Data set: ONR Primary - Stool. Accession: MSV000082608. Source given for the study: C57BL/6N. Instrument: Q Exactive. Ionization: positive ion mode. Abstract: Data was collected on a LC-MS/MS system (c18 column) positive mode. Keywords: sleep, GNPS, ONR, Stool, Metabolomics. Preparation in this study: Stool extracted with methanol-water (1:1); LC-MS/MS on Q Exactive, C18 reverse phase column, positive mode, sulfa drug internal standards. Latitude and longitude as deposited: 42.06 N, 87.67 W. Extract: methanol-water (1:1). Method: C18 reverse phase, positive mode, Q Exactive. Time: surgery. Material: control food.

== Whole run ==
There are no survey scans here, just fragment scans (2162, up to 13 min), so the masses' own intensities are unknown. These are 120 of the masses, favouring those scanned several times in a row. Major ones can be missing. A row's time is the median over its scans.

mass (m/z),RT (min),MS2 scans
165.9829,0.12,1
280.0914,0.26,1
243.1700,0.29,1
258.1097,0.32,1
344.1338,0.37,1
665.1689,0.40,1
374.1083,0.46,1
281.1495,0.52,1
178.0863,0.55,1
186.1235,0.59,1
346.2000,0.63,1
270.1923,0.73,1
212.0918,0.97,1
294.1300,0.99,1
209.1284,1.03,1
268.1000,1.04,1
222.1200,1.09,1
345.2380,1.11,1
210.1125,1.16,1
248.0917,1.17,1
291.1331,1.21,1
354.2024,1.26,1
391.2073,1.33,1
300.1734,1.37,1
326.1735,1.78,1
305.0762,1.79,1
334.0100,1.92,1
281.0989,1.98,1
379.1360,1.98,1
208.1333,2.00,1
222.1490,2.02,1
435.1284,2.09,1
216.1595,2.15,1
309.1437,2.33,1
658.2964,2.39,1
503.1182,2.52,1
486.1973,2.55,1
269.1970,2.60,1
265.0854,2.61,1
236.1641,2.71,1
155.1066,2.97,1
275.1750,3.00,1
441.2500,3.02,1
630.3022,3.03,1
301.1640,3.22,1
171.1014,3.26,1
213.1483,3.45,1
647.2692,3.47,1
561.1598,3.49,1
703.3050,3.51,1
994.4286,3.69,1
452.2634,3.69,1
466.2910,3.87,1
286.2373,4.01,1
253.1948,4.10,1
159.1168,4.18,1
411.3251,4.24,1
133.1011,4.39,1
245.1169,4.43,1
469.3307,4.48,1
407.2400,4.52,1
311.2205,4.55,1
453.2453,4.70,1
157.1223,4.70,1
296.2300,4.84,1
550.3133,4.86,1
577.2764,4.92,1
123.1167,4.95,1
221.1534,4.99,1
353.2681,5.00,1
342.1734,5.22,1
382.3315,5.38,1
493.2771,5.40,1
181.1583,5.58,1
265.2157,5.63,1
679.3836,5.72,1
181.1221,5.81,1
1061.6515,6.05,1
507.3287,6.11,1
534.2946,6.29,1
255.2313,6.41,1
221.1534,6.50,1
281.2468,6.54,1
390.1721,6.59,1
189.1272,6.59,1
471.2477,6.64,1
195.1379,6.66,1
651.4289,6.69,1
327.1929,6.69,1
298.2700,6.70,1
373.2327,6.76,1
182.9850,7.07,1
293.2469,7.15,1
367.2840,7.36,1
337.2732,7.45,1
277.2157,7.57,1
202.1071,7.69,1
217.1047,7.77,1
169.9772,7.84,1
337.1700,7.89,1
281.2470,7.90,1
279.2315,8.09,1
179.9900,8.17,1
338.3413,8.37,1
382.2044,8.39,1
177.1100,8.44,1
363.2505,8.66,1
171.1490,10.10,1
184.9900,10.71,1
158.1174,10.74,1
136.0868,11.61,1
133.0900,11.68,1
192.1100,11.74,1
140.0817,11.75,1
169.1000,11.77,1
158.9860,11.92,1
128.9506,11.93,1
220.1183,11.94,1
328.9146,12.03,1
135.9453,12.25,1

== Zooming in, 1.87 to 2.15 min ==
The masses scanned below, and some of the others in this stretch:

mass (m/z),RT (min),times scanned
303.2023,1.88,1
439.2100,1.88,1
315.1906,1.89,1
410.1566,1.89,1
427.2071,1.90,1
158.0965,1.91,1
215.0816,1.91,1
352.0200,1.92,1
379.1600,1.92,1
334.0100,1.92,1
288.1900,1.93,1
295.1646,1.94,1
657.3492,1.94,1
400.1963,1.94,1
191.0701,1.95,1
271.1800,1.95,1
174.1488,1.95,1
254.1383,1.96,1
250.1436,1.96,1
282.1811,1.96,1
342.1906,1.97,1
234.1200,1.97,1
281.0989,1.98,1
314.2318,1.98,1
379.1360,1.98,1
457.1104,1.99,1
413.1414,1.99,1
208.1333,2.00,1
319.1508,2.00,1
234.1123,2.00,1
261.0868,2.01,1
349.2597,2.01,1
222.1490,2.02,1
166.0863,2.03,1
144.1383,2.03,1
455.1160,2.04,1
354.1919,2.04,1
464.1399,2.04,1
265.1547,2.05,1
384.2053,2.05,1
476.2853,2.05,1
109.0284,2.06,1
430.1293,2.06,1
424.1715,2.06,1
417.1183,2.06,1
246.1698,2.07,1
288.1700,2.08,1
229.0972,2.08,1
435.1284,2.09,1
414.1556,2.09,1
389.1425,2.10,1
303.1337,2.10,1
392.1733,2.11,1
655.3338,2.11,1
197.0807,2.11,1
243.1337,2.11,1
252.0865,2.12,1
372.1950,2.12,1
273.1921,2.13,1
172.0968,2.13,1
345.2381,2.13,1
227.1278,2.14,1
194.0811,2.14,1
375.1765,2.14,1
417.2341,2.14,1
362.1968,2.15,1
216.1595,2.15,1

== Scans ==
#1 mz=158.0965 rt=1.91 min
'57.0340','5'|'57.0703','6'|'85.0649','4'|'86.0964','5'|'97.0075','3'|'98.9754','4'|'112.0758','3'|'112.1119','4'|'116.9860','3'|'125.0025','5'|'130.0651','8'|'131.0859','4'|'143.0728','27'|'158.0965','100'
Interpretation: Best ion formula, uncertain: C11H12N+. May be an in-source fragment. Confidence 0.62.
Assigned peaks: 130.0651 C9H8N+ (C2H4 lost) | 131.0859 C10H11+ (HCN lost) | 143.0728 C10H9N+• | 158.0965 C11H12N+ precursor

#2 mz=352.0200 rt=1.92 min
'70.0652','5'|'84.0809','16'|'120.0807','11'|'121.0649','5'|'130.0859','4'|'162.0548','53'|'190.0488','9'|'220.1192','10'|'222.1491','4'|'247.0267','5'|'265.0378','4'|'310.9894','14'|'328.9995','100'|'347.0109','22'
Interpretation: By mass alone: 121.0649 C8H9O+, 120.0807 C8H10N+, 84.0809 C5H10N+. Often a marker: 84.0809 (lysine or pipecolate immonium); isomers are possible.

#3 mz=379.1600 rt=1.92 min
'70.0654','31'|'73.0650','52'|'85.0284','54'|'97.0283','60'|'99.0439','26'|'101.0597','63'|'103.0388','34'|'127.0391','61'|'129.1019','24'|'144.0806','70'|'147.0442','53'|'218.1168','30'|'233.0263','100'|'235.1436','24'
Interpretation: By mass alone: 144.0806 C10H10N+, 129.1019 C6H13N2O+, 127.0391 C6H7O3+, 103.0388 C4H7O3+, 101.0597 C5H9O2+, 99.0439 C5H7O2+, 97.0283 C5H5O2+, 85.0284 C4H5O2+, 73.0650 C4H9O+, 70.0654 C4H8N+. Often a marker: 70.0654 (proline immonium); isomers are possible.

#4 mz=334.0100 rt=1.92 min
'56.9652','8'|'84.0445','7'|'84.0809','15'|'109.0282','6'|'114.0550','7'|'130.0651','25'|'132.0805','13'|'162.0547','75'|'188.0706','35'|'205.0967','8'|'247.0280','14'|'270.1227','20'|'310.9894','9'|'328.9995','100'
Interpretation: By mass alone: 132.0805 C9H10N+, 130.0651 C9H8N+, 114.0550 C5H8NO2+, 109.0282 C6H5O2+, 84.0809 C5H10N+, 84.0445 C4H6NO+. Often a marker: 130.0651 (indole methylene), 84.0809 (lysine or pipecolate immonium); isomers are possible.

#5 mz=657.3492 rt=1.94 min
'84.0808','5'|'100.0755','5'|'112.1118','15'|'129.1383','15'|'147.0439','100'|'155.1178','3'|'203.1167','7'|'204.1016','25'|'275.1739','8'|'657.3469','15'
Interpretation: Best ion formula, uncertain: C34H49N4O9+. Confidence 0.74.
Assigned peaks: 84.0808 C5H10N+ | 100.0755 C5H10NO+ | 112.1118 C7H14N+ | 129.1383 C7H17N2+ | 147.0439 C9H7O2+ | 204.1016 C12H14NO2+ | 657.3469 C34H49N4O9+ precursor
Candidates for C34H48N4O9 [M+H]+, with the chance of each: 11% O=C1CC(c2ccc(O)cc2)NCCCNCCCCN(C(=O)C=Cc2ccc(OC3OC(CO)C(O)C(O)C3O)cc2)CCCN1 (in silico) | 3% O=C1CC(c2ccc(OC3OC(CO)C(O)C(O)C3O)cc2)NCCCNCCCCN(C(=O)C=Cc2ccc(O)cc2)CCCN1 (in silico) | 86% something else

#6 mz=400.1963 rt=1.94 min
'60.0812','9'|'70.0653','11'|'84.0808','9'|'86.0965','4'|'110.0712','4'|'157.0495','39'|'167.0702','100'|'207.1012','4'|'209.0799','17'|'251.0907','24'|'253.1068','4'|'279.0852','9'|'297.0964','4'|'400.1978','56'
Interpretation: Formula candidates: C19H30NO8+, score 0.79. If C19H30NO8+: assigned product ions: 297.0964 C14H17O7+, 251.0907 C13H15O5+, 209.0799 C11H13O4+, 207.1012 C12H15O3+, 167.0702 C9H11O3+, 157.0495 C7H9O4+.

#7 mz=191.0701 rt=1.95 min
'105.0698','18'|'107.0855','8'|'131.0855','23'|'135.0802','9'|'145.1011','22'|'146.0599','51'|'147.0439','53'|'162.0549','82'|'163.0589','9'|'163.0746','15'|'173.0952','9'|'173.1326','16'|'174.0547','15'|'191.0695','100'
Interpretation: Best ion formula, uncertain: C11H11O3+.

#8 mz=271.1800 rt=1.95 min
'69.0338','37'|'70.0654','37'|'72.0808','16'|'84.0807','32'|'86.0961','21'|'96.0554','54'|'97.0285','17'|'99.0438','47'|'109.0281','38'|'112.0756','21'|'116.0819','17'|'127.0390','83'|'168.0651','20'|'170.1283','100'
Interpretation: By mass alone: 112.0756 C6H10NO+, 86.0961 C5H12N+, 84.0807 C5H10N+, 72.0808 C4H10N+, 70.0654 C4H8N+, 69.0338 C4H5O+. Often a marker: 86.0961 (leucine or isoleucine immonium), 84.0807 (lysine or pipecolate immonium), 70.0654 (proline immonium); isomers are possible.

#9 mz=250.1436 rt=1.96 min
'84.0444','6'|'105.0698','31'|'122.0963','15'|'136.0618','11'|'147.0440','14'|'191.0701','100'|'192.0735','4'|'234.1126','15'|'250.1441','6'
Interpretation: [M]+ of C14H20NO3; best candidate, uncertain: 4-Coumaroylcholine, C[N+](C)(C)CCOC(=O)C=Cc1ccc(O)cc1. Confidence 0.54.
Assigned peaks: 84.0444 C4H6NO+ | 105.0698 C8H9+ | 122.0963 C8H12N+ | 147.0440 C9H7O2+ | 191.0701 C11H11O3+ (C3H9N lost) | 234.1126 C13H16NO3+ (CH4 lost) | 250.1441 C14H20NO3+ precursor
Candidates for C14H20NO3 [M]+, with the chance of each: 54% 4-Coumaroylcholine, C[N+](C)(C)CCOC(=O)C=Cc1ccc(O)cc1 | 46% something else

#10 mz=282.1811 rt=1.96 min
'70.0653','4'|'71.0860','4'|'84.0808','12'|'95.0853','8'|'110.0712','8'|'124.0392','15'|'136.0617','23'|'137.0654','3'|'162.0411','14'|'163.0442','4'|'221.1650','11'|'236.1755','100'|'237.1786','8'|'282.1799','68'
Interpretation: The ion is C14H24N3O3+. This scan alone may not settle the call. Confidence 0.95.
Assigned peaks: 84.0808 C5H10N+ | 95.0853 C7H11+ | 110.0712 C5H8N3+ | 124.0392 C6H6NO2+ | 221.1650 C13H21N2O+ (CH3NO2 lost) | 236.1755 C13H22N3O+ (CH2O2 lost) | 282.1799 C14H24N3O3+ precursor

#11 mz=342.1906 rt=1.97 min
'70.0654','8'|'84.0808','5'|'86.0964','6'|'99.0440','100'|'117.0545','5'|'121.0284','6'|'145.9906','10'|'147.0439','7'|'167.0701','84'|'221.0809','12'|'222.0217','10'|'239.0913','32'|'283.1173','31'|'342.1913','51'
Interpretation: Best ion formula, uncertain: C17H28NO6+. The call may need more than this one scan. Confidence 0.65.
Assigned peaks: 99.0440 C5H7O2+ | 117.0545 C5H9O3+ | 121.0284 C7H5O2+ | 147.0439 C9H7O2+ | 167.0701 C9H11O3+ | 239.0913 C12H15O5+ | 283.1173 C14H19O6+ (C3H9N lost) | 342.1913 C17H28NO6+ precursor

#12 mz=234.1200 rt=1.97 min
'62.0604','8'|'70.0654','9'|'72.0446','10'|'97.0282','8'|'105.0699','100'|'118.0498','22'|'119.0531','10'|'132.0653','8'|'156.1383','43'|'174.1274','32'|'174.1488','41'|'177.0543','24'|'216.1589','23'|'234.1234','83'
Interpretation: By mass alone: 174.1274 C12H16N+, 105.0699 C8H9+, 97.0282 C5H5O2+, 72.0446 C3H6NO+, 70.0654 C4H8N+, 62.0604 C2H8NO+.

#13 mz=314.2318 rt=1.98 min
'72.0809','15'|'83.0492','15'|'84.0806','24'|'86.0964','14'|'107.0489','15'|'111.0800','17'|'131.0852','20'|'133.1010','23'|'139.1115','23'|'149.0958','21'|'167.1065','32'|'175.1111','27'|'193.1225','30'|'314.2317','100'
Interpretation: Best ion formula, uncertain: C17H32NO4+. The call may need more than this one scan. Confidence 0.60.
Assigned peaks: 72.0809 C4H10N+ | 83.0492 C5H7O+ | 84.0806 C5H10N+ | 86.0964 C5H12N+ | 107.0489 C7H7O+ | 111.0800 C7H11O+ | 131.0852 C10H11+ | 133.1010 C10H13+ | 139.1115 C9H15O+ | 149.0958 C10H13O+ | 167.1065 C10H15O2+ | 314.2317 C17H32NO4+ precursor

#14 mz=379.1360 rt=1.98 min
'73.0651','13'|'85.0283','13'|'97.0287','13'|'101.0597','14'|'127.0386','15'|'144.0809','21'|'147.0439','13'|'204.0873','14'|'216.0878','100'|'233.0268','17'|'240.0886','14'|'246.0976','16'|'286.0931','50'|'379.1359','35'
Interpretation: Ion C15H19N6O6+, likely [M+H]+ of C15H18N6O6; structure open. This scan alone may not settle the call. Confidence 0.85.
Assigned peaks: 73.0651 C4H9O+ | 85.0283 C4H5O2+ | 97.0287 C5H5O2+ | 101.0597 C5H9O2+ | 127.0386 C6H7O3+ | 144.0809 C10H10N+ | 147.0439 C9H7O2+ | 216.0878 C10H10N5O+ | 240.0886 C12H10N5O+ | 286.0931 C13H12N5O3+ (C2H7NO3 lost) | 379.1359 C15H19N6O6+ precursor
Candidates for C15H18N6O6 [M+H]+, with the chance of each: 18% COC(=O)NC(C(=O)O)C(O)Cc1c(C)nc2n(C)c3nc[nH]c3c(=O)n12 (in silico) | 82% something else

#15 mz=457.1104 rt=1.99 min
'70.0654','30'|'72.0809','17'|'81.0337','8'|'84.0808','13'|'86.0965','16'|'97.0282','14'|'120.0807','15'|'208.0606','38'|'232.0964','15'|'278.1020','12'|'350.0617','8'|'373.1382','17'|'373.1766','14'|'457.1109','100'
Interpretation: By mass alone: 120.0807 C8H10N+, 97.0282 C5H5O2+, 86.0965 C5H12N+, 84.0808 C5H10N+, 81.0337 C5H5O+, 72.0809 C4H10N+, 70.0654 C4H8N+. Often a marker: 120.0807 (phenylalanine immonium), 86.0965 (leucine or isoleucine immonium), 84.0808 (lysine or pipecolate immonium); isomers are possible.

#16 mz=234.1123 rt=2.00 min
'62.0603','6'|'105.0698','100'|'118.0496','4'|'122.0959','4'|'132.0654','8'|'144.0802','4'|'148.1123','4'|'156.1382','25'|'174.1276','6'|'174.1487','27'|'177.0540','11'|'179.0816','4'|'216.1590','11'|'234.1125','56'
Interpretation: Best ion formula, uncertain: C13H16NO3+. Confidence 0.53.
Assigned peaks: 62.0603 C2H8NO+ | 105.0698 C8H9+ | 118.0496 C4H8NO3+ | 132.0654 C5H10NO3+ | 177.0540 C10H9O3+ (C3H7N lost) | 234.1125 C13H16NO3+ precursor

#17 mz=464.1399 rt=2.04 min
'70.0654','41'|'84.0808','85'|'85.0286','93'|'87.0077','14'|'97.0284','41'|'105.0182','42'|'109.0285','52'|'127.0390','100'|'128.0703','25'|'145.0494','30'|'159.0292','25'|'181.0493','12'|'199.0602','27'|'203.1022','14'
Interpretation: The ion is C18H26NO13+. This scan alone may not settle the call. Confidence 0.95.
Assigned peaks: 85.0286 C4H5O2+ | 87.0077 C3H3O3+ | 97.0284 C5H5O2+ | 105.0182 C3H5O4+ | 109.0285 C6H5O2+ | 127.0390 C6H7O3+ | 145.0494 C6H9O4+ | 159.0292 C6H7O5+ | 181.0493 C9H9O4+ | 199.0602 C9H11O5+

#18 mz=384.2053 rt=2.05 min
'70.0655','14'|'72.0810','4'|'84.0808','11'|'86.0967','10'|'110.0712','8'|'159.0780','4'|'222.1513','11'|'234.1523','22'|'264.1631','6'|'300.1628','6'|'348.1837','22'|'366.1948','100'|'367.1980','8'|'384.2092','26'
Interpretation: Losses from the precursor: H2O to 366.1948, 2 H2O to 348.1837. By mass alone: 110.0712 C5H8N3+, 86.0967 C5H12N+, 84.0808 C5H10N+, 70.0655 C4H8N+. Formula candidates: C17H30N5O3S+, score 0.31.

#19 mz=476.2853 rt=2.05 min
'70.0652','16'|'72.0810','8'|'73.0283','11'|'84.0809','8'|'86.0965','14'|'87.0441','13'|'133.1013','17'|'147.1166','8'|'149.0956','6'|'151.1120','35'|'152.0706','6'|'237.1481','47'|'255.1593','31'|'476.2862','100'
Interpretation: Formula candidates: C23H42NO9+, score 0.81; C24H46NO4S2+, score 0.09. If C23H42NO9+: peaks explained: 255.1593 C14H23O4+, 237.1481 C14H21O3+, 152.0706 C8H10NO2+, 151.1120 C10H15O+, 149.0956 C10H13O+, 147.1166 C11H15+, 133.1013 C10H13+, 87.0441 C4H7O2+, 73.0283 C3H5O2+.

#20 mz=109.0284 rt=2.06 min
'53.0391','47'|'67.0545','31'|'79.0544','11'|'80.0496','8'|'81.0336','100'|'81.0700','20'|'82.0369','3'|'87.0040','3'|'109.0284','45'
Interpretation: Tentatively 5-Hydroxymethyl-2-furancarboxaldehyde, O=Cc1ccc(CO)o1 or a related isomer (C6H6O3, [M+H-H2O]+). Confidence 0.53.
Assigned peaks: 53.0391 C4H5+ (C2O2 lost) | 81.0336 C5H5O+ (CO lost) | 109.0284 C6H5O2+ precursor
Candidates, with the chance of each: 27% 5-Hydroxymethyl-2-furancarboxaldehyde, O=Cc1ccc(CO)o1 as [M+H-H2O]+ | 4% 1,4-benzoquinone, O=C1C=CC(=O)C=C1 as [M+H]+ | 69% something else

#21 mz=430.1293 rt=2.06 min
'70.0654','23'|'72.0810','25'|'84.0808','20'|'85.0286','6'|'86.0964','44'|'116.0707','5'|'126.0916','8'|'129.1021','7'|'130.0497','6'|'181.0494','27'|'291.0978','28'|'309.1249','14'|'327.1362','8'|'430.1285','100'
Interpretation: By mass alone: 130.0497 C5H8NO3+, 129.1021 C6H13N2O+, 126.0916 C7H12NO+, 116.0707 C5H10NO2+, 86.0964 C5H12N+, 85.0286 C4H5O2+, 84.0808 C5H10N+, 72.0810 C4H10N+, 70.0654 C4H8N+. Often a marker: 86.0964 (leucine or isoleucine immonium), 84.0808 (lysine or pipecolate immonium), 70.0654 (proline immonium); isomers are possible. Formula candidates: C19H26Cl2N3O4+, score 0.21.

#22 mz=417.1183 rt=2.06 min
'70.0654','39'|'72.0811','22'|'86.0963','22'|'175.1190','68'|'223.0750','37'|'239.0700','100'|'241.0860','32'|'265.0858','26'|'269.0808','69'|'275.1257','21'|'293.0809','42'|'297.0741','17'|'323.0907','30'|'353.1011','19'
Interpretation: Losses from the precursor: C6H8O6 to 241.0860. By mass alone: 86.0963 C5H12N+, 72.0811 C4H10N+, 70.0654 C4H8N+. Often a marker: 86.0963 (leucine or isoleucine immonium), 70.0654 (proline immonium); isomers are possible.

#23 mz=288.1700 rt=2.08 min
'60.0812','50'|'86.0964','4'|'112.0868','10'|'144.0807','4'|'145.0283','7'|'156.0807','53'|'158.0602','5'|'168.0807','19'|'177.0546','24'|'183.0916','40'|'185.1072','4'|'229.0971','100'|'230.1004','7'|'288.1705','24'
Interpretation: Ion C16H22N3O2+, likely [M]+ of C16H22N3O2; structure open. Confidence 0.79.
Assigned peaks: 60.0812 C3H10N+ | 86.0964 C5H12N+ | 112.0868 C5H10N3+ | 144.0807 C10H10N+ | 145.0283 C9H5O2+ | 156.0807 C11H10N+ | 158.0602 C10H8NO+ | 168.0807 C12H10N+ | 183.0916 C12H11N2+ | 185.1072 C12H13N2+ | 229.0971 C13H13N2O2+ (C3H9N lost) | 288.1705 C16H22N3O2+ precursor
Candidates for C16H22N3O2 [M]+, with the chance of each: 20% C[N+](C)(C)CC1NC(C(=O)O)Cc2c1[nH]c1ccccc21 (in silico) | 80% something else

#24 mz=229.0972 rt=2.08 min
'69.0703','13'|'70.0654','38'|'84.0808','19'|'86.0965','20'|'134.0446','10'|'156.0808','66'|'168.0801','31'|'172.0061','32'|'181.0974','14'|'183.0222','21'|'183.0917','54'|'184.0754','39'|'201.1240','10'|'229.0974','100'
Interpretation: Losses from the precursor: CH3NO to 184.0754, CH2O2 to 183.0917. Formula candidates: C13H13N2O2+, score 0.88. If C13H13N2O2+: assigned ions: 184.0754 C12H10NO+, 183.0917 C12H11N2+, 168.0801 C12H10N+, 156.0808 C11H10N+, 70.0654 C4H8N+, 69.0703 C5H9+.

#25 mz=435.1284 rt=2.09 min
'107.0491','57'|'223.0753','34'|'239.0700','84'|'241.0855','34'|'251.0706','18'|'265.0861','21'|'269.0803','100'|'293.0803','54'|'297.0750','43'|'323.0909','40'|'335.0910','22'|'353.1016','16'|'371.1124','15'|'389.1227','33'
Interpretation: Losses from the precursor: CH2O2 to 389.1227, CH2O2 + H2O to 371.1124. By mass alone: 107.0491 C7H7O+. Formula candidates: C22H19N4O6+, score 0.08.

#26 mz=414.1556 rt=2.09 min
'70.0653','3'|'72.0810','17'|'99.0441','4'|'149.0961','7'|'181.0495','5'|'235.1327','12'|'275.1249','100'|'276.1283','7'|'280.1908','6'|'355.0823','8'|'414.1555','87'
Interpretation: By mass alone: 149.0961 C10H13O+, 72.0810 C4H10N+.

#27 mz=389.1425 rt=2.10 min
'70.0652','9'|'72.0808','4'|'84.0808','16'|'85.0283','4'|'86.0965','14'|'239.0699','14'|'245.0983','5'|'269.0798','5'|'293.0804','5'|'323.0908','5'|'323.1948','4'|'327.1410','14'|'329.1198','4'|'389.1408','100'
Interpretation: By mass alone: 86.0965 C5H12N+, 85.0283 C4H5O2+, 84.0808 C5H10N+, 72.0808 C4H10N+, 70.0652 C4H8N+. Often a marker: 86.0965 (leucine or isoleucine immonium), 84.0808 (lysine or pipecolate immonium), 70.0652 (proline immonium); isomers are possible.

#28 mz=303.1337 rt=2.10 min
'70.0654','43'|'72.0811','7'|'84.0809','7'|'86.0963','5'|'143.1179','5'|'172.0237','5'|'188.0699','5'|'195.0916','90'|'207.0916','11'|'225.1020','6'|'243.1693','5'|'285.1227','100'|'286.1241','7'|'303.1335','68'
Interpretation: [M+H]+ of C16H18N2O4; best candidate, uncertain: Aspergillspin B, OCC(O)C(O)CC(O)c1nccc2c1[nH]c1ccccc12. Confidence 0.60.
Assigned peaks: 70.0654 C4H8N+ | 72.0811 C4H10N+ | 84.0809 C5H10N+ | 86.0963 C5H12N+ | 188.0699 C11H10NO2+ | 195.0916 C13H11N2+ | 207.0916 C14H11N2+ | 225.1020 C14H13N2O+ (C2H6O3 lost) | 285.1227 C16H17N2O3+ (H2O lost) | 303.1335 C16H19N2O4+ precursor
Candidates for C16H18N2O4 [M+H]+, with the chance of each: 60% Aspergillspin B, OCC(O)C(O)CC(O)c1nccc2c1[nH]c1ccccc12 | 40% something else

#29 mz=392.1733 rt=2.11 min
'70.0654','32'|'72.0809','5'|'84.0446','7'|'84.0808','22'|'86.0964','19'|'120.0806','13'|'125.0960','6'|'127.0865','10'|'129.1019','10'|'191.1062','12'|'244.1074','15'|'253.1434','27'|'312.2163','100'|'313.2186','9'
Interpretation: Losses from the precursor: SO3 to 312.2163. By mass alone: 129.1019 C6H13N2O+, 127.0865 C6H11N2O+, 125.0960 C8H13O+, 120.0806 C8H10N+, 86.0964 C5H12N+, 84.0808 C5H10N+, 84.0446 C4H6NO+, 72.0809 C4H10N+, 70.0654 C4H8N+. Often a marker: 86.0964 (leucine or isoleucine immonium), 84.0808 (lysine or pipecolate immonium), 70.0654 (proline immonium); isomers are possible.

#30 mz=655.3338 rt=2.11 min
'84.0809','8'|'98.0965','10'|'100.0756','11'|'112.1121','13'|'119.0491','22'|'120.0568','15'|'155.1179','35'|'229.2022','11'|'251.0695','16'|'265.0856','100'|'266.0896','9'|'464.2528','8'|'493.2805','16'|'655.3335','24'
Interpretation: Ion C34H47N4O9+, likely [M+H]+ of C34H46N4O9; structure open. Confidence 0.89.
Assigned peaks: 84.0809 C5H10N+ | 98.0965 C6H12N+ | 100.0756 C5H10NO+ | 112.1121 C7H14N+ | 119.0491 C8H7O+ | 120.0568 C8H8O+• | 155.1179 C8H15N2O+ | 229.2022 C11H25N4O+ | 251.0695 C16H11O3+ | 265.0856 C17H13O3+ | 464.2528 C27H34N3O4+ | 493.2805 C28H37N4O4+ | 655.3335 C34H47N4O9+ precursor

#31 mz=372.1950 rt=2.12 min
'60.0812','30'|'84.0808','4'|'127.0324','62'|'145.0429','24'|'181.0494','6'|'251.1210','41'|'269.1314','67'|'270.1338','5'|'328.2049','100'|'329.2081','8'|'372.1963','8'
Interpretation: Losses from the precursor: CO2 to 328.2049. Formula candidates: C17H30N3O4S+, score 0.56. Top candidate: [M+H]+ of C17H29N3O4S. If C17H30N3O4S+: peaks explained: 328.2049 C16H30N3O2S+, 269.1314 C13H21N2O2S+, 251.1210 C13H19N2OS+, 181.0494 C9H9O4+, 145.0429 C5H9N2OS+, 127.0324 C5H7N2S+, 84.0808 C5H10N+, 60.0812 C3H10N+.

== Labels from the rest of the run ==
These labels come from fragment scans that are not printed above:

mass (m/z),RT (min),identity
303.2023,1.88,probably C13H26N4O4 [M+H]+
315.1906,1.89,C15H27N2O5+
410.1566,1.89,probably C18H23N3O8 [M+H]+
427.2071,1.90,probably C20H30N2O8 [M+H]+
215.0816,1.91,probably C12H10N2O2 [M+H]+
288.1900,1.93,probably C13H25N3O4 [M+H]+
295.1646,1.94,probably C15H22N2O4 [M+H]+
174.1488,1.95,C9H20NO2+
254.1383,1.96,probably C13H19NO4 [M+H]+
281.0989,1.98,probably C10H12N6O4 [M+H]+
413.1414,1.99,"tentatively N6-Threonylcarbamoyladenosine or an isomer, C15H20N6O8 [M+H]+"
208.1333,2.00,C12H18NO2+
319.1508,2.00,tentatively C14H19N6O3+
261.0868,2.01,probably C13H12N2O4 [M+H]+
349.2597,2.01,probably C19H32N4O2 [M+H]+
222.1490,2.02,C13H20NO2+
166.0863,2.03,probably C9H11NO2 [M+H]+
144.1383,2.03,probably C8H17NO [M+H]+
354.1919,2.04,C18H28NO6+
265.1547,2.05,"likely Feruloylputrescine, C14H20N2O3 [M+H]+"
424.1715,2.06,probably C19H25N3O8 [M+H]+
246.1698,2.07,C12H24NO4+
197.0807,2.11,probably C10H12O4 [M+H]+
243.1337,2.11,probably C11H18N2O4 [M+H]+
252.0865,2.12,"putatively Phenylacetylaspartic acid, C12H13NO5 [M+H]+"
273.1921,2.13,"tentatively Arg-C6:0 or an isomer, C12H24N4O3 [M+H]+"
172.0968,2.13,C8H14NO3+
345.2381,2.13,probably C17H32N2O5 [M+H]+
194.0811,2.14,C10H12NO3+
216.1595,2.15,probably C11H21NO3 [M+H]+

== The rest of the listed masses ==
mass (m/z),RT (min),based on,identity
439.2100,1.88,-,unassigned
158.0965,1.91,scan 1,tentatively C11H12N+
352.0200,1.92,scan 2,unassigned
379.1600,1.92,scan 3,unassigned
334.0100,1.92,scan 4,unassigned
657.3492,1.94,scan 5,tentatively C34H49N4O9+
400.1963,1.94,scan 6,unassigned
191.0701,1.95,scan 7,tentatively C11H11O3+
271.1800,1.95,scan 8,unassigned
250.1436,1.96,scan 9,"tentatively 4-Coumaroylcholine, C14H20NO3 [M]+"
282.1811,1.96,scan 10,probably C14H24N3O3+
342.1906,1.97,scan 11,tentatively C17H28NO6+
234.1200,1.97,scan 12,unassigned
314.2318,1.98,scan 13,tentatively C17H32NO4+
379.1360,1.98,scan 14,probably C15H18N6O6 [M+H]+
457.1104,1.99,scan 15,unassigned
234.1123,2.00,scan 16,tentatively C13H16NO3+
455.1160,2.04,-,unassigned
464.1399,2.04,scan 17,probably C18H26NO13+
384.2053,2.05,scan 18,unassigned
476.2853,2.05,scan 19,unassigned
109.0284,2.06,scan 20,"tentatively 5-Hydroxymethyl-2-furancarboxaldehyde or an isomer, C6H6O3 [M+H-H2O]+"
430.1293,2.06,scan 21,unassigned
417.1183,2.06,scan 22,unassigned
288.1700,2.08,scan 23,probably C16H22N3O2 [M]+
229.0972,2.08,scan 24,unassigned
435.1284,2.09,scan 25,unassigned
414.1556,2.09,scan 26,unassigned
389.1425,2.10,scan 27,unassigned
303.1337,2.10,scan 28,"tentatively Aspergillspin B, C16H18N2O4 [M+H]+"
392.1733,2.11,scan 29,unassigned
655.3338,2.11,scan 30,probably C34H46N4O9 [M+H]+
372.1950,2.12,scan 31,unassigned
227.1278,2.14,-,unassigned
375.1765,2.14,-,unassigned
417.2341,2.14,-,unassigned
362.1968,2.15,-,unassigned